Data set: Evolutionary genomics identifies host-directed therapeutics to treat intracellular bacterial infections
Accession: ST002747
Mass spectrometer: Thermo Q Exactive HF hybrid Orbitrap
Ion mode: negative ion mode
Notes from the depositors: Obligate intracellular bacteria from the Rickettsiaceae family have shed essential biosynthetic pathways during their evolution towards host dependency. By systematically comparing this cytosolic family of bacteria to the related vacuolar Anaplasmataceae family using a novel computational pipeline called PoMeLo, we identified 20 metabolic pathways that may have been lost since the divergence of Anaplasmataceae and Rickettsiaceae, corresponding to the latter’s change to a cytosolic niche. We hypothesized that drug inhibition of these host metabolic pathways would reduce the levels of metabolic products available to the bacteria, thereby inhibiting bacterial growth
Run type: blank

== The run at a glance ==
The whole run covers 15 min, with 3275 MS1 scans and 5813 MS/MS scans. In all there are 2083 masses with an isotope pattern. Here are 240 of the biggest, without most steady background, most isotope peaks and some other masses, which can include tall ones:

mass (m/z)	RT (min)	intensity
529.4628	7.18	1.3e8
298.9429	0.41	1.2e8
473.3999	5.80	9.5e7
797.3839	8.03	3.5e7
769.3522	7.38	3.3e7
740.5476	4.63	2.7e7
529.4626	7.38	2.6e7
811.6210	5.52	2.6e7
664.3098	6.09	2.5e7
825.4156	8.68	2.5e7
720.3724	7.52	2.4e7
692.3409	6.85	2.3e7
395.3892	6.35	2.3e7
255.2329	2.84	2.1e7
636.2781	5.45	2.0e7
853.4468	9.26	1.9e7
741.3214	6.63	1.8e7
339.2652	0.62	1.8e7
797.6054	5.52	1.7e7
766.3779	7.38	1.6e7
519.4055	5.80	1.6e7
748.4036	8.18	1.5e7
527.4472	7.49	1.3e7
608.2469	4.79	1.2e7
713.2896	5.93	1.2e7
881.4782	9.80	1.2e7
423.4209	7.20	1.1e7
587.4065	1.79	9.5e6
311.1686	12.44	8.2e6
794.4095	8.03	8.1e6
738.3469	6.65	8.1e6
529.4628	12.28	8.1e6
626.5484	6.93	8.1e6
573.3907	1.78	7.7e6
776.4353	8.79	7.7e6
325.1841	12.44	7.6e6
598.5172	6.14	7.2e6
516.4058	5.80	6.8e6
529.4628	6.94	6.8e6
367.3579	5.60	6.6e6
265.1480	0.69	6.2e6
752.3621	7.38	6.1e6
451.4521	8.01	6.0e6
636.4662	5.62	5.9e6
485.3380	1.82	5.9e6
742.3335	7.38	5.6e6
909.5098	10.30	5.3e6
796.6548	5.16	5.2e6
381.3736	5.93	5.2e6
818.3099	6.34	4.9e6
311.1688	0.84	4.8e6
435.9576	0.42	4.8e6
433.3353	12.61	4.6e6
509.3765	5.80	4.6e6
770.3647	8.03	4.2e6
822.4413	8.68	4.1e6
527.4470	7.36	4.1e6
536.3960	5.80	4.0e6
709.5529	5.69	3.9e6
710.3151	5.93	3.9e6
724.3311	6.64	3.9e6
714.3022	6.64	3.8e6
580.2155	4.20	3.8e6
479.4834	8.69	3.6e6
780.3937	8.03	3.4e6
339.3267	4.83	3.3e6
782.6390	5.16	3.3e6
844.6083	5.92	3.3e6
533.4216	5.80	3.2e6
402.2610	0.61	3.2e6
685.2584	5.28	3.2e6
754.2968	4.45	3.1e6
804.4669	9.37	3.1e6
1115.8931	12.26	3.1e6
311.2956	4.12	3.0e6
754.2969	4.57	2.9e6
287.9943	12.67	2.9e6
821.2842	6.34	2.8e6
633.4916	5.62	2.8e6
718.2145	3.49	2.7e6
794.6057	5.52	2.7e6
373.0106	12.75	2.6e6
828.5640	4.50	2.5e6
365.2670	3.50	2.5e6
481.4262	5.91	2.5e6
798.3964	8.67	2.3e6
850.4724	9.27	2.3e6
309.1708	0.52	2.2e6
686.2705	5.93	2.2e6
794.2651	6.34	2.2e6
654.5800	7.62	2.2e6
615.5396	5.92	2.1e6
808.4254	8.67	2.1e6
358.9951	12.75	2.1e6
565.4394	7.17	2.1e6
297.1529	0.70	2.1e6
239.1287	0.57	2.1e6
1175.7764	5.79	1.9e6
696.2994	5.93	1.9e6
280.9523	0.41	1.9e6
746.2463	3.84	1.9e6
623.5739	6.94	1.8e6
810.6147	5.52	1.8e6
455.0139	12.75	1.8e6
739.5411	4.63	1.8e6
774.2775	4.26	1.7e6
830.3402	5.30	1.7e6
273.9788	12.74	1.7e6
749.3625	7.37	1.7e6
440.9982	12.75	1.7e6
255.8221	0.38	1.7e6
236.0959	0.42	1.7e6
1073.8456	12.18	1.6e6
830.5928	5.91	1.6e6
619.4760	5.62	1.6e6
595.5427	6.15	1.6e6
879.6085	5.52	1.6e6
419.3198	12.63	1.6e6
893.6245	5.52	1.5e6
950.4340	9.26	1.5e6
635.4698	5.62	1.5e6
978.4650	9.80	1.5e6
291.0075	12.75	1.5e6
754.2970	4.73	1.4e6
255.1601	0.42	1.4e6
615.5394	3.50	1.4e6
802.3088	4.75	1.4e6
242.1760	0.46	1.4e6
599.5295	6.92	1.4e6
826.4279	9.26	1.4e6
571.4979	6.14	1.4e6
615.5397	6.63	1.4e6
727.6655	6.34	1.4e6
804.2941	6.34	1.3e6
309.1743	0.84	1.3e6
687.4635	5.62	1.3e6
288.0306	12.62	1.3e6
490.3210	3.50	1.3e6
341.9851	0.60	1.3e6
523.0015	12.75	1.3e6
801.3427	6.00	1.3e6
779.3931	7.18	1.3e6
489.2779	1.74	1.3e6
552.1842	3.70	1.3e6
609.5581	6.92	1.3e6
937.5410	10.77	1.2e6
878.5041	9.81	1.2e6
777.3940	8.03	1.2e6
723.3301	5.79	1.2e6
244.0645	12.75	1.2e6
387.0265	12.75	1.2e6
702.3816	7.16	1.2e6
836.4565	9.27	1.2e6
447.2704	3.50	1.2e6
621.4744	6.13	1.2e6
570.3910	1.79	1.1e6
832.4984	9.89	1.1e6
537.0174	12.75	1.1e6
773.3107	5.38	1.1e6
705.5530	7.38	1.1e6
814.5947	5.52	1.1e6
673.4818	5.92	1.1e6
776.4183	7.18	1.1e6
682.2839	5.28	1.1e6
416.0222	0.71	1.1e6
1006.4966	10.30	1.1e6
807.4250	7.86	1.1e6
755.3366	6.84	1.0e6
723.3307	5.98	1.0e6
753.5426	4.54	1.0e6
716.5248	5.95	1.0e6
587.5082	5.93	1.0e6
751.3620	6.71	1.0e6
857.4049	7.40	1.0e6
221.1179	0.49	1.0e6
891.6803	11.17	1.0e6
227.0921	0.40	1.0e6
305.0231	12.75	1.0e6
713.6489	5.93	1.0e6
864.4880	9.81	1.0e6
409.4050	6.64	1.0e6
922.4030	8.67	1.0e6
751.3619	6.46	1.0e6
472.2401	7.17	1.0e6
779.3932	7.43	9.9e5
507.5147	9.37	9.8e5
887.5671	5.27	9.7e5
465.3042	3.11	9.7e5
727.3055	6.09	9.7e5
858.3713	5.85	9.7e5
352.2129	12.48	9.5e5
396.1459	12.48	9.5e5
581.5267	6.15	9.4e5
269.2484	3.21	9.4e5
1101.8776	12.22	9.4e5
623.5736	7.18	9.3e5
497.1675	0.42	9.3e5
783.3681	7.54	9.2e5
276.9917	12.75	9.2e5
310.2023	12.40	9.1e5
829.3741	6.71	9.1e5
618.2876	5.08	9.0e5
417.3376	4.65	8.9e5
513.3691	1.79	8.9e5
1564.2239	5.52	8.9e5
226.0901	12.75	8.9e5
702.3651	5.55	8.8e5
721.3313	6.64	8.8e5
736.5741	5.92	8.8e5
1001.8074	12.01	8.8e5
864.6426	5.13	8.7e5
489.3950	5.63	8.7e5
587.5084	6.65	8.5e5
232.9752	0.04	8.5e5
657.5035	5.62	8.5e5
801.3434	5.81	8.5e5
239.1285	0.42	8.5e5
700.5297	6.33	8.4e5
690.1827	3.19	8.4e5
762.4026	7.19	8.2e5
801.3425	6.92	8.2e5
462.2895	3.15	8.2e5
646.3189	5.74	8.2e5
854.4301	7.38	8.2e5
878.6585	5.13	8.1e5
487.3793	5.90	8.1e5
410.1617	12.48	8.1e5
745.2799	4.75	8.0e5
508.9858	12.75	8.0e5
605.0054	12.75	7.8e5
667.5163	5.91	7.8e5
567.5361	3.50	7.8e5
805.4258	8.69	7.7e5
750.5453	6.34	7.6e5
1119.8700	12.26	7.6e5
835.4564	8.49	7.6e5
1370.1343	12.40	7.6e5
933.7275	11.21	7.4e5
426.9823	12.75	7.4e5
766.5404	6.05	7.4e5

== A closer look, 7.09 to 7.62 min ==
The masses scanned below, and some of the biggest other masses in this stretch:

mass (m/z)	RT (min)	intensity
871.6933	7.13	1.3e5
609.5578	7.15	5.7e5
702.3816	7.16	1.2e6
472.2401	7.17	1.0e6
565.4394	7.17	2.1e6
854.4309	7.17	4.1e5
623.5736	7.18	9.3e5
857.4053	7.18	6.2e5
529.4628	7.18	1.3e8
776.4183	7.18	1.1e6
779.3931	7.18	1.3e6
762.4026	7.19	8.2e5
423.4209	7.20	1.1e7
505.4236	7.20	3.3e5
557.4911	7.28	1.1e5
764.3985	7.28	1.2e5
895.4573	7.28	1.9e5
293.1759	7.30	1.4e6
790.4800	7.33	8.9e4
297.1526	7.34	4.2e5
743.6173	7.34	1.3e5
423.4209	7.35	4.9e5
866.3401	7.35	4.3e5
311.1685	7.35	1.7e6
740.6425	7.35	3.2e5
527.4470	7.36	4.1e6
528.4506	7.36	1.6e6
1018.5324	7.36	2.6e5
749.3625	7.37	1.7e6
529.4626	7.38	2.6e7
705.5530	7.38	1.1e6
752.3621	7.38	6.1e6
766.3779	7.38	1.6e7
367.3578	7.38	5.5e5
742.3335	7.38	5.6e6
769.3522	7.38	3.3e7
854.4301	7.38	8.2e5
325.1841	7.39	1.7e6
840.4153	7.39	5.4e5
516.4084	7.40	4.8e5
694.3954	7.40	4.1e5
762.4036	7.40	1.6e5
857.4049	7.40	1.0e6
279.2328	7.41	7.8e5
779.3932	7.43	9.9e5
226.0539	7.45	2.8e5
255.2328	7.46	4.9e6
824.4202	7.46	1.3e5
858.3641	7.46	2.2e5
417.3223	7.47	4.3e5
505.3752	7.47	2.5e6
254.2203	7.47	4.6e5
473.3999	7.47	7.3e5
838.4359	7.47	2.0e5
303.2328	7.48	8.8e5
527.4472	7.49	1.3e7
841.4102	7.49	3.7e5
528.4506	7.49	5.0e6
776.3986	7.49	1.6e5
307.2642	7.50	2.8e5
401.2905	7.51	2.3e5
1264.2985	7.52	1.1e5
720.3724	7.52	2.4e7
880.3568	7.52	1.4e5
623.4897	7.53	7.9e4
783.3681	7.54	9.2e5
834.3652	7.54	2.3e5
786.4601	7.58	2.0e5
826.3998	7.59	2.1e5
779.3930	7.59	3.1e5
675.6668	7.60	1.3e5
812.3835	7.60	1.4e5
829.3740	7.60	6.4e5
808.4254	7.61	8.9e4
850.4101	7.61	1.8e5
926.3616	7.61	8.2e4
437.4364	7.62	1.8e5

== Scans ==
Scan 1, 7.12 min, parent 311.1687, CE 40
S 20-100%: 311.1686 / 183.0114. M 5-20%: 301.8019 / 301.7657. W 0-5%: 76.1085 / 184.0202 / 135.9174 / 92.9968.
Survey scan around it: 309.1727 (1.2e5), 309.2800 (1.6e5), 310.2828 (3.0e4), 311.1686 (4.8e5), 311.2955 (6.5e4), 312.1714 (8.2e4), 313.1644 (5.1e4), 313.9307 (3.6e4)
C17H27O3S-; most likely C17H28O3S as [M-H]-. No structure assigned. Class: Benzene and substituted derivatives. This scan alone may not settle the call.
Peak assignments: 311.1686 precursor; 183.0114 C8H7O3S-
Candidates for C17H28O3S [M-H]-, with the chance of each: 4-undecan-2-ylbenzenesulfonic acid, CCCCCCCCCC(C)c1ccc(S(=O)(=O)O)cc1 (0.07); 4-undecan-3-ylbenzenesulfonic acid, CCCCCCCCC(CC)c1ccc(S(=O)(=O)O)cc1 (0.05); not listed (0.88)

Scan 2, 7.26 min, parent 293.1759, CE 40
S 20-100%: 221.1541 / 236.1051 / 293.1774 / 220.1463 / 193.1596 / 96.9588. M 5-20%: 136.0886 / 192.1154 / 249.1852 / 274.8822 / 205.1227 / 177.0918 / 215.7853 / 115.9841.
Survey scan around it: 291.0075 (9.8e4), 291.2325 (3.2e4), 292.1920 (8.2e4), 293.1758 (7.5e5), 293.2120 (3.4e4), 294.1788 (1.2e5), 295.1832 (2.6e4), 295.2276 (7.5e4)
Formula only (level 4): ion C17H25O4-; adduct uncertain.
Peak assignments: 293.1774 precursor; 249.1852 C16H25O2- (loss of CO2); 236.1051 C13H16O4-•; 221.1541 C14H21O2- (loss of C3H4O2); 220.1463 C14H20O2-•; 205.1227 C13H17O2- (loss of C4H8O2); 193.1596 C13H21O-; 192.1154 C12H16O2-•; 177.0918 C11H13O2-; 136.0886 C9H12O-•

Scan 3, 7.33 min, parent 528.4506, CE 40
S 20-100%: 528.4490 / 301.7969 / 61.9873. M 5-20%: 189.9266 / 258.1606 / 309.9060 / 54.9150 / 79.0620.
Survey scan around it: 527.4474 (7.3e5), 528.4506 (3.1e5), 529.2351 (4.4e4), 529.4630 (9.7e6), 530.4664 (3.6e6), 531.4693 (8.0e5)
Tentative composition C35H59O3-. The selected precursor is its M+1 isotope peak.

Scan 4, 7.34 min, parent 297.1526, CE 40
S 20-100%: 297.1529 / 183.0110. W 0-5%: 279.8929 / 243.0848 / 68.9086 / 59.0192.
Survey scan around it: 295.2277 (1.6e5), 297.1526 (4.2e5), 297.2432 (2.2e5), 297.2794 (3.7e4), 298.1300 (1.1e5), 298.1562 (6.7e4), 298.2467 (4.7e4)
The ion is C16H25O3S-. This scan alone may not settle the call.

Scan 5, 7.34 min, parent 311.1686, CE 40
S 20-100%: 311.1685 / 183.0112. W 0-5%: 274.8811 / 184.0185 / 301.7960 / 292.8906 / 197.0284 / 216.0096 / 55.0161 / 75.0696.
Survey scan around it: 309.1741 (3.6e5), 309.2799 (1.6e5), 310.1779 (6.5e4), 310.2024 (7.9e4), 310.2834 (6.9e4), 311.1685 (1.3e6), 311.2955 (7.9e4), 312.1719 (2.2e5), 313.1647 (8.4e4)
C17H27O3S-; most likely C17H28O3S as [M-H]-. No structure assigned. Class: Benzene and substituted derivatives. This scan alone may not settle the call.
Peak assignments: 311.1685 precursor; 197.0284 C9H9O3S-; 183.0112 C8H7O3S-
Candidates for C17H28O3S [M-H]-, with the chance of each: 4-undecan-2-ylbenzenesulfonic acid, CCCCCCCCCC(C)c1ccc(S(=O)(=O)O)cc1 (0.07); 4-undecan-3-ylbenzenesulfonic acid, CCCCCCCCC(CC)c1ccc(S(=O)(=O)O)cc1 (0.05); not listed (0.88)

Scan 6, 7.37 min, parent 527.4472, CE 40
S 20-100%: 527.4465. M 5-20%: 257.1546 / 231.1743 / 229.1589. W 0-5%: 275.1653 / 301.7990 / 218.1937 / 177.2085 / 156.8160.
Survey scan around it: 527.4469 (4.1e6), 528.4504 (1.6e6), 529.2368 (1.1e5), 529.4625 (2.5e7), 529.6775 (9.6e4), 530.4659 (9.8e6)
C35H59O3-; most likely C35H60O3 as [M-H]-. No structure assigned.
Peak assignments: 527.4465 precursor; 275.1653 C17H23O3-; 257.1546 C17H21O2-; 229.1589 C16H21O-
Candidates for C35H60O3 [M-H]-, with the chance of each: CCCCCCCCCCCCCCCCCCOC(=O)C=Cc1cc(C(C)(C)C)c(O)c(C(C)(C)C)c1 (0.23); CCCCCCCCCCCCCCCCCCOC(=O)C=Cc1cc(C(C)(C)C)cc(C(C)(C)C)c1O (0.08); octadecyl 2-(3,5-ditert-butyl-2-hydroxyphenyl)prop-2-enoate, C=C(C(=O)OCCCCCCCCCCCCCCCCCC)c1cc(C(C)(C)C)cc(C(C)(C)C)c1O (0.03); not listed (0.66)

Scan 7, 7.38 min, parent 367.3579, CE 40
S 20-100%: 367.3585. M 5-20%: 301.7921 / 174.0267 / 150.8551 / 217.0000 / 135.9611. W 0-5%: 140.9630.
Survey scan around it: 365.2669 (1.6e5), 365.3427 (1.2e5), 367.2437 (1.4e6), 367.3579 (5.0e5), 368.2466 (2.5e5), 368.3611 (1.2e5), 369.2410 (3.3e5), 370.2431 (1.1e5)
Tentative composition C24H47O2-. The spectrum may be mixed.

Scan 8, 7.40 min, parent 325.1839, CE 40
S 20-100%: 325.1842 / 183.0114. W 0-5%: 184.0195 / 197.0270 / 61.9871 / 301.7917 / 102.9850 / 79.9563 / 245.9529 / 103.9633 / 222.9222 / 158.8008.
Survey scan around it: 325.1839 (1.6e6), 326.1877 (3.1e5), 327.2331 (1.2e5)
[M-H]- of C18H30O3S; a weak lead is 4-dodecan-6-ylbenzenesulfonic acid, CCCCCCC(CCCCC)c1ccc(S(=O)(=O)O)cc1 or something close to it. Class: Benzene and substituted derivatives.
Peak assignments: 325.1842 precursor; 197.0270 C9H9O3S-; 183.0114 C8H7O3S-

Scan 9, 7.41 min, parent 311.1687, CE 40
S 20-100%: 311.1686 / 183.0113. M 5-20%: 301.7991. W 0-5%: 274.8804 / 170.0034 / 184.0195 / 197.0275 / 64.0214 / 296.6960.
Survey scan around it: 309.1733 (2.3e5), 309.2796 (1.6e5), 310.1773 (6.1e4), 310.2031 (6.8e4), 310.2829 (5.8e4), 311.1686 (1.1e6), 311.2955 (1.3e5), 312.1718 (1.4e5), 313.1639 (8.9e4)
C17H27O3S-; most likely C17H28O3S as [M-H]-. No structure assigned. Class: Benzene and substituted derivatives.
Peak assignments: 311.1686 precursor; 197.0275 C9H9O3S-; 183.0113 C8H7O3S-
Candidates for C17H28O3S [M-H]-, with the chance of each: 4-undecan-3-ylbenzenesulfonic acid, CCCCCCCCC(CC)c1ccc(S(=O)(=O)O)cc1 (0.13); 4-undecan-6-ylbenzenesulfonic acid, CCCCCC(CCCCC)c1ccc(S(=O)(=O)O)cc1 (0.11); C11-LAS, CCCCCCC(CCCC)c1ccc(S(=O)(=O)O)cc1 (0.07); 4-undecan-2-ylbenzenesulfonic acid, CCCCCCCCCC(C)c1ccc(S(=O)(=O)O)cc1 (0.07); not listed (0.62)

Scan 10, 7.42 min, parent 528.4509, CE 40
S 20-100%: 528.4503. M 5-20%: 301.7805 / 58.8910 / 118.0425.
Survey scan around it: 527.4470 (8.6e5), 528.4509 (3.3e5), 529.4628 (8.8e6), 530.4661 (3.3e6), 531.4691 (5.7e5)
The ion is C35H59O3-. The selected precursor is its M+1 isotope peak.

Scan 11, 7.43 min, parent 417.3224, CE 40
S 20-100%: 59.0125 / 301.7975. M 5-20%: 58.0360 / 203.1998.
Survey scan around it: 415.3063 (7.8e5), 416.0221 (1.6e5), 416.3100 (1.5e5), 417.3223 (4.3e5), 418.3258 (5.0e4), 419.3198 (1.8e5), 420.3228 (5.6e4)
Tentative composition C23H45O6-. This ion alone may not settle the call.

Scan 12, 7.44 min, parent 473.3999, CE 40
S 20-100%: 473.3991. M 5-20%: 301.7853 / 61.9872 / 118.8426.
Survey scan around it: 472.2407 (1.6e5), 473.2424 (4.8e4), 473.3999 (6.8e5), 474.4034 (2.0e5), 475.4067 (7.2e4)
Tentative composition C31H53O3-.

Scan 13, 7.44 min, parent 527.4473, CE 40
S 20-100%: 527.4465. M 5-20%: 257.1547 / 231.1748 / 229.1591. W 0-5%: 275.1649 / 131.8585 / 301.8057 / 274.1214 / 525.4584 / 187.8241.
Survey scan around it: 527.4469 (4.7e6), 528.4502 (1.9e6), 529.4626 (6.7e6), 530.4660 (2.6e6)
C35H59O3-; most likely C35H60O3 as [M-H]-. No structure assigned.
Peak assignments: 527.4465 precursor; 275.1649 C17H23O3-; 257.1547 C17H21O2-; 231.1748 C16H23O-; 229.1591 C16H21O-
Candidates for C35H60O3 [M-H]-, with the chance of each: CCCCCCCCCCCCCCCCCCOC(=O)C=Cc1cc(C(C)(C)C)c(O)c(C(C)(C)C)c1 (0.23); CCCCCCCCCCCCCCCCCCOC(=O)C=Cc1cc(C(C)(C)C)cc(C(C)(C)C)c1O (0.08); octadecyl 2-(3,5-ditert-butyl-2-hydroxyphenyl)prop-2-enoate, C=C(C(=O)OCCCCCCCCCCCCCCCCCC)c1cc(C(C)(C)C)cc(C(C)(C)C)c1O (0.03); not listed (0.66)

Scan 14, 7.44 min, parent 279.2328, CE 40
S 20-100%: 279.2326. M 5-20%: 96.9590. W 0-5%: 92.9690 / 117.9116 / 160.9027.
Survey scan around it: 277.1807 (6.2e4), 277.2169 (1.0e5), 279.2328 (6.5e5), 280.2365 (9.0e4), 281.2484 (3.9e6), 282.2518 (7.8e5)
Tentative composition C18H31O2-.

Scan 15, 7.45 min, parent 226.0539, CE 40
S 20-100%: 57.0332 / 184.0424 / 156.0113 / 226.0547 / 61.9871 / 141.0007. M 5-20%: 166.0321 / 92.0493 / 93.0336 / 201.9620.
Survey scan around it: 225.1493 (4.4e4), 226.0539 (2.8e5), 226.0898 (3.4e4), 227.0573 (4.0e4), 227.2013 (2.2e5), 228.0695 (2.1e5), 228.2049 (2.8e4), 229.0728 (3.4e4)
Tentative composition C10H12NO3S-. This spectrum alone may not be enough to confirm it.

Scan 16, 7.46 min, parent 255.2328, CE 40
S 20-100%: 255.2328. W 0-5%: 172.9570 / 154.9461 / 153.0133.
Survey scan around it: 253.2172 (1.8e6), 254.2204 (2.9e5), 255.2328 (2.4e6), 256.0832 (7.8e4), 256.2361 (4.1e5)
Tentative composition C16H31O2-.

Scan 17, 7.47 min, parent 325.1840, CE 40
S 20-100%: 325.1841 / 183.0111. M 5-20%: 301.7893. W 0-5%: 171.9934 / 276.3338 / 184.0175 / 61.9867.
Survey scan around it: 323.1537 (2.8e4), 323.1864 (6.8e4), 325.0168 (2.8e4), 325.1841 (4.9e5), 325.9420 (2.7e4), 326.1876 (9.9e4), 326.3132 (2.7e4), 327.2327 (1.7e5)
Tentative composition C18H29O3S-. This scan alone may not settle the call.

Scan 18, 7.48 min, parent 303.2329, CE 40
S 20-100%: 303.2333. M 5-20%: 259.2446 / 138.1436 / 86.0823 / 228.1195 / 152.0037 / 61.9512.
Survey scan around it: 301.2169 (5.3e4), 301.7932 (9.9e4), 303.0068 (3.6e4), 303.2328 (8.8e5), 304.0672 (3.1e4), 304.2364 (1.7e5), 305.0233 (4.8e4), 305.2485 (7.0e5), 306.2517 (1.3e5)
Tentative composition C20H31O2-.

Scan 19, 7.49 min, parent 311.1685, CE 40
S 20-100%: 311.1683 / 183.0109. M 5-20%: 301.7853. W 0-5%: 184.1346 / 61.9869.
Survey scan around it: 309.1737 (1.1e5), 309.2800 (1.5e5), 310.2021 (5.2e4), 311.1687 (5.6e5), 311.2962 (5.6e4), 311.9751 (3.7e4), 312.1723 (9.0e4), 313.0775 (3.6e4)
The ion is C17H27O3S-. This scan alone may not settle the call.

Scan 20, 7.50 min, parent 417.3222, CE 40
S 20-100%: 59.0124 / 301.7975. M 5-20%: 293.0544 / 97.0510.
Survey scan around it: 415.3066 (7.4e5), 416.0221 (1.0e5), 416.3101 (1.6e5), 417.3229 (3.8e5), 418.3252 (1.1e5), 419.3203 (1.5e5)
Tentative composition C23H45O6-. This ion alone may not settle the call.

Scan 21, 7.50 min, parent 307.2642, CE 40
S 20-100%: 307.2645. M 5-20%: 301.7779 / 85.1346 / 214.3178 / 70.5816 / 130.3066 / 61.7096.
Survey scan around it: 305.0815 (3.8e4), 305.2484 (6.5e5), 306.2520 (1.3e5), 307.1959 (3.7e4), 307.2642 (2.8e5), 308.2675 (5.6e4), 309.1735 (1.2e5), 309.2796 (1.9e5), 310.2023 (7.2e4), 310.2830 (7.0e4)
The ion is C20H35O2-. May be an in-source fragment.

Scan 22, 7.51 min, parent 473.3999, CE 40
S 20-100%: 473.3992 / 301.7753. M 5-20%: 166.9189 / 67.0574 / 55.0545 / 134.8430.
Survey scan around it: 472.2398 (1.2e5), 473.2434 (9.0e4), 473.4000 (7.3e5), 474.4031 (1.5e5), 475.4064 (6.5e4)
Tentative composition C31H53O3-. This scan alone may not settle the call.

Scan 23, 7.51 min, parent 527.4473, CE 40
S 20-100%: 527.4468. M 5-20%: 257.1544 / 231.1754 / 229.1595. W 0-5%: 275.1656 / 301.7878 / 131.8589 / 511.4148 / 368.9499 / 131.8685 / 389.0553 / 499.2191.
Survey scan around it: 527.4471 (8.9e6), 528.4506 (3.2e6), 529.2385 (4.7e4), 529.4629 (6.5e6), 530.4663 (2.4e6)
C35H59O3-; most likely C35H60O3 as [M-H]-. No structure assigned.
Peak assignments: 527.4468 precursor; 511.4148 C34H55O3- (loss of CH4); 275.1656 C17H23O3-; 257.1544 C17H21O2-; 231.1754 C16H23O-; 229.1595 C16H21O-
Candidates for C35H60O3 [M-H]-, with the chance of each: CCCCCCCCCCCCCCCCCCOC(=O)C=Cc1cc(C(C)(C)C)c(O)c(C(C)(C)C)c1 (0.23); CCCCCCCCCCCCCCCCCCOC(=O)C=Cc1cc(C(C)(C)C)cc(C(C)(C)C)c1O (0.08); octadecyl 2-(3,5-ditert-butyl-2-hydroxyphenyl)prop-2-enoate, C=C(C(=O)OCCCCCCCCCCCCCCCCCC)c1cc(C(C)(C)C)cc(C(C)(C)C)c1O (0.03); not listed (0.66)

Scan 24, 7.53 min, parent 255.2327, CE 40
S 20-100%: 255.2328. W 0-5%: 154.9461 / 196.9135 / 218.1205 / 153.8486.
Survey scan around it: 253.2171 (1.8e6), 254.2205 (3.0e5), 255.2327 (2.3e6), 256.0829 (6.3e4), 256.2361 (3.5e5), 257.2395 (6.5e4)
Tentative composition C16H31O2-.

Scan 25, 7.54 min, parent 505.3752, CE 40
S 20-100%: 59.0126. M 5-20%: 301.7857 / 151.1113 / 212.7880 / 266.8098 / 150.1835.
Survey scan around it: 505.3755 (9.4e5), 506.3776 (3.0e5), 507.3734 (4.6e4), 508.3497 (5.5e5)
Tentative formulas, best first: C28H49N4O4-, score 0.13.

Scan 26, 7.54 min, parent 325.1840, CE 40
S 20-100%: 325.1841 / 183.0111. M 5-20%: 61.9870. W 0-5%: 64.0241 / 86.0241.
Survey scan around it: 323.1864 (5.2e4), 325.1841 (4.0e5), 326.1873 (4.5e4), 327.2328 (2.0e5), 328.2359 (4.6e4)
Tentative composition C18H29O3S-. This scan alone may not settle the call.

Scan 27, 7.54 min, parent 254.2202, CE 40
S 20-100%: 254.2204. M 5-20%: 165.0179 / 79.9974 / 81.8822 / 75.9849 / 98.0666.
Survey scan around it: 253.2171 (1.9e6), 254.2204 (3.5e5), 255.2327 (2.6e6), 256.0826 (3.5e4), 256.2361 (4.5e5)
Tentative composition C16H29O2-. The selected precursor is its M+1 isotope peak.

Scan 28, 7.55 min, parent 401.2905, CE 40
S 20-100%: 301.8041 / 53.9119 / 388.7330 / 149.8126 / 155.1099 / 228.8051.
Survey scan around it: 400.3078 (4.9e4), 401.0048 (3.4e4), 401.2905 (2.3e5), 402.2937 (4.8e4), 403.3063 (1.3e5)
Tentative composition C22H41O6-. Much of the strong signal is not assigned to this ion.

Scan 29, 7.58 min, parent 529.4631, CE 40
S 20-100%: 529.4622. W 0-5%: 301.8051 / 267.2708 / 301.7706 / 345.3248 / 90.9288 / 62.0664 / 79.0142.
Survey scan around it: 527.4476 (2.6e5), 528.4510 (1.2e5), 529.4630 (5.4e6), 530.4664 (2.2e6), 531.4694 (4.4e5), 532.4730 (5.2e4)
Tentative composition C35H61O3-. This scan alone may not settle the call.

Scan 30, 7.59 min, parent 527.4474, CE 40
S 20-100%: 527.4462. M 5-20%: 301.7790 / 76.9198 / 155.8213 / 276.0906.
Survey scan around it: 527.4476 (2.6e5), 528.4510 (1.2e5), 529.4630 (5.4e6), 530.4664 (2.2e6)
The ion is C35H59O3-. This scan alone may not settle the call.

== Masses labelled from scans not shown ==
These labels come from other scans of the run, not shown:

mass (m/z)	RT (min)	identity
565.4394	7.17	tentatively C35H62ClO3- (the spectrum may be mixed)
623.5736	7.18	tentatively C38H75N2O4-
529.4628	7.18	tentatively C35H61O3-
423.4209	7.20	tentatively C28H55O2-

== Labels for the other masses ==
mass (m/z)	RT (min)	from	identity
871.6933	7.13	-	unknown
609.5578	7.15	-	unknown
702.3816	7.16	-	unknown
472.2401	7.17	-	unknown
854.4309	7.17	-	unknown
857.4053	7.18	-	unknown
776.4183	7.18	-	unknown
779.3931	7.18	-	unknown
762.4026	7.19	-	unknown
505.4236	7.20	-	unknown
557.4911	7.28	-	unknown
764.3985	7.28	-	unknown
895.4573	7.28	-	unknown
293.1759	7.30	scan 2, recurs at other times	C17H25O4- (perhaps background, or a peak's tail)
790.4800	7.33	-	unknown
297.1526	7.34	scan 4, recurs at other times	probably C16H25O3S- (perhaps background, or a peak's tail)
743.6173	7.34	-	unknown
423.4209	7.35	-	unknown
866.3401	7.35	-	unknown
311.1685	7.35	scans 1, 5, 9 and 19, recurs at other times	probably C17H28O3S [M-H]- (perhaps background, or a peak's tail)
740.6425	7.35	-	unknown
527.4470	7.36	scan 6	probably C35H60O3 [M-H]-
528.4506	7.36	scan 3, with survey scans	probably an isotope peak of 527.4470
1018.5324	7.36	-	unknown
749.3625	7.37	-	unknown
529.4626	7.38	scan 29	tentatively C35H61O3-
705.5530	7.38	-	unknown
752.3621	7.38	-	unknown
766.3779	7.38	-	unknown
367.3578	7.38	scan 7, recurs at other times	tentatively C24H47O2- (the spectrum may be mixed) (perhaps background, or a peak's tail)
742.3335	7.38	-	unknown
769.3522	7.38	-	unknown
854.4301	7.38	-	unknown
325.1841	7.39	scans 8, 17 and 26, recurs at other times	tentatively 4-dodecan-6-ylbenzenesulfonic acid or an isomer, C18H30O3S [M-H]-, usually a lab contaminant (perhaps background, or a peak's tail)
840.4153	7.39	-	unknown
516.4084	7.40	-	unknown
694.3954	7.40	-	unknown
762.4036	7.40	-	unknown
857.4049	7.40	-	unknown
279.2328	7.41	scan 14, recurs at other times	tentatively C18H31O2- (perhaps background, or a peak's tail)
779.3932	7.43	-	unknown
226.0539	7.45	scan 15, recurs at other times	tentatively C10H12NO3S- (perhaps background, or a peak's tail)
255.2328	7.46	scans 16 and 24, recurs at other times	tentatively C16H31O2- (perhaps background, or a peak's tail)
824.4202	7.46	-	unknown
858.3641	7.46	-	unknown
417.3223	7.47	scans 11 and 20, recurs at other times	tentatively C23H45O6- (perhaps background, or a peak's tail)
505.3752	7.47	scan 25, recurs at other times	unknown (perhaps background, or a peak's tail)
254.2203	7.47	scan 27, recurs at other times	perhaps an isotope peak of C16H29O2- (perhaps background, or a peak's tail)
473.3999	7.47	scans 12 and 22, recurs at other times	tentatively C31H53O3- (perhaps background, or a peak's tail)
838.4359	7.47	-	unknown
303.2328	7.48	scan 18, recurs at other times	tentatively C20H31O2- (perhaps background, or a peak's tail)
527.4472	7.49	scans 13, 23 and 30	probably C35H60O3 [M-H]-
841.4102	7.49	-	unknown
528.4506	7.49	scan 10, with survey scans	probably an isotope peak of 527.4472
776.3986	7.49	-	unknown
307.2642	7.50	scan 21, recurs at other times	probably C20H35O2- (perhaps background, or a peak's tail)
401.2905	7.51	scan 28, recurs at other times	tentatively C22H41O6- (the spectrum may be mixed) (perhaps background, or a peak's tail)
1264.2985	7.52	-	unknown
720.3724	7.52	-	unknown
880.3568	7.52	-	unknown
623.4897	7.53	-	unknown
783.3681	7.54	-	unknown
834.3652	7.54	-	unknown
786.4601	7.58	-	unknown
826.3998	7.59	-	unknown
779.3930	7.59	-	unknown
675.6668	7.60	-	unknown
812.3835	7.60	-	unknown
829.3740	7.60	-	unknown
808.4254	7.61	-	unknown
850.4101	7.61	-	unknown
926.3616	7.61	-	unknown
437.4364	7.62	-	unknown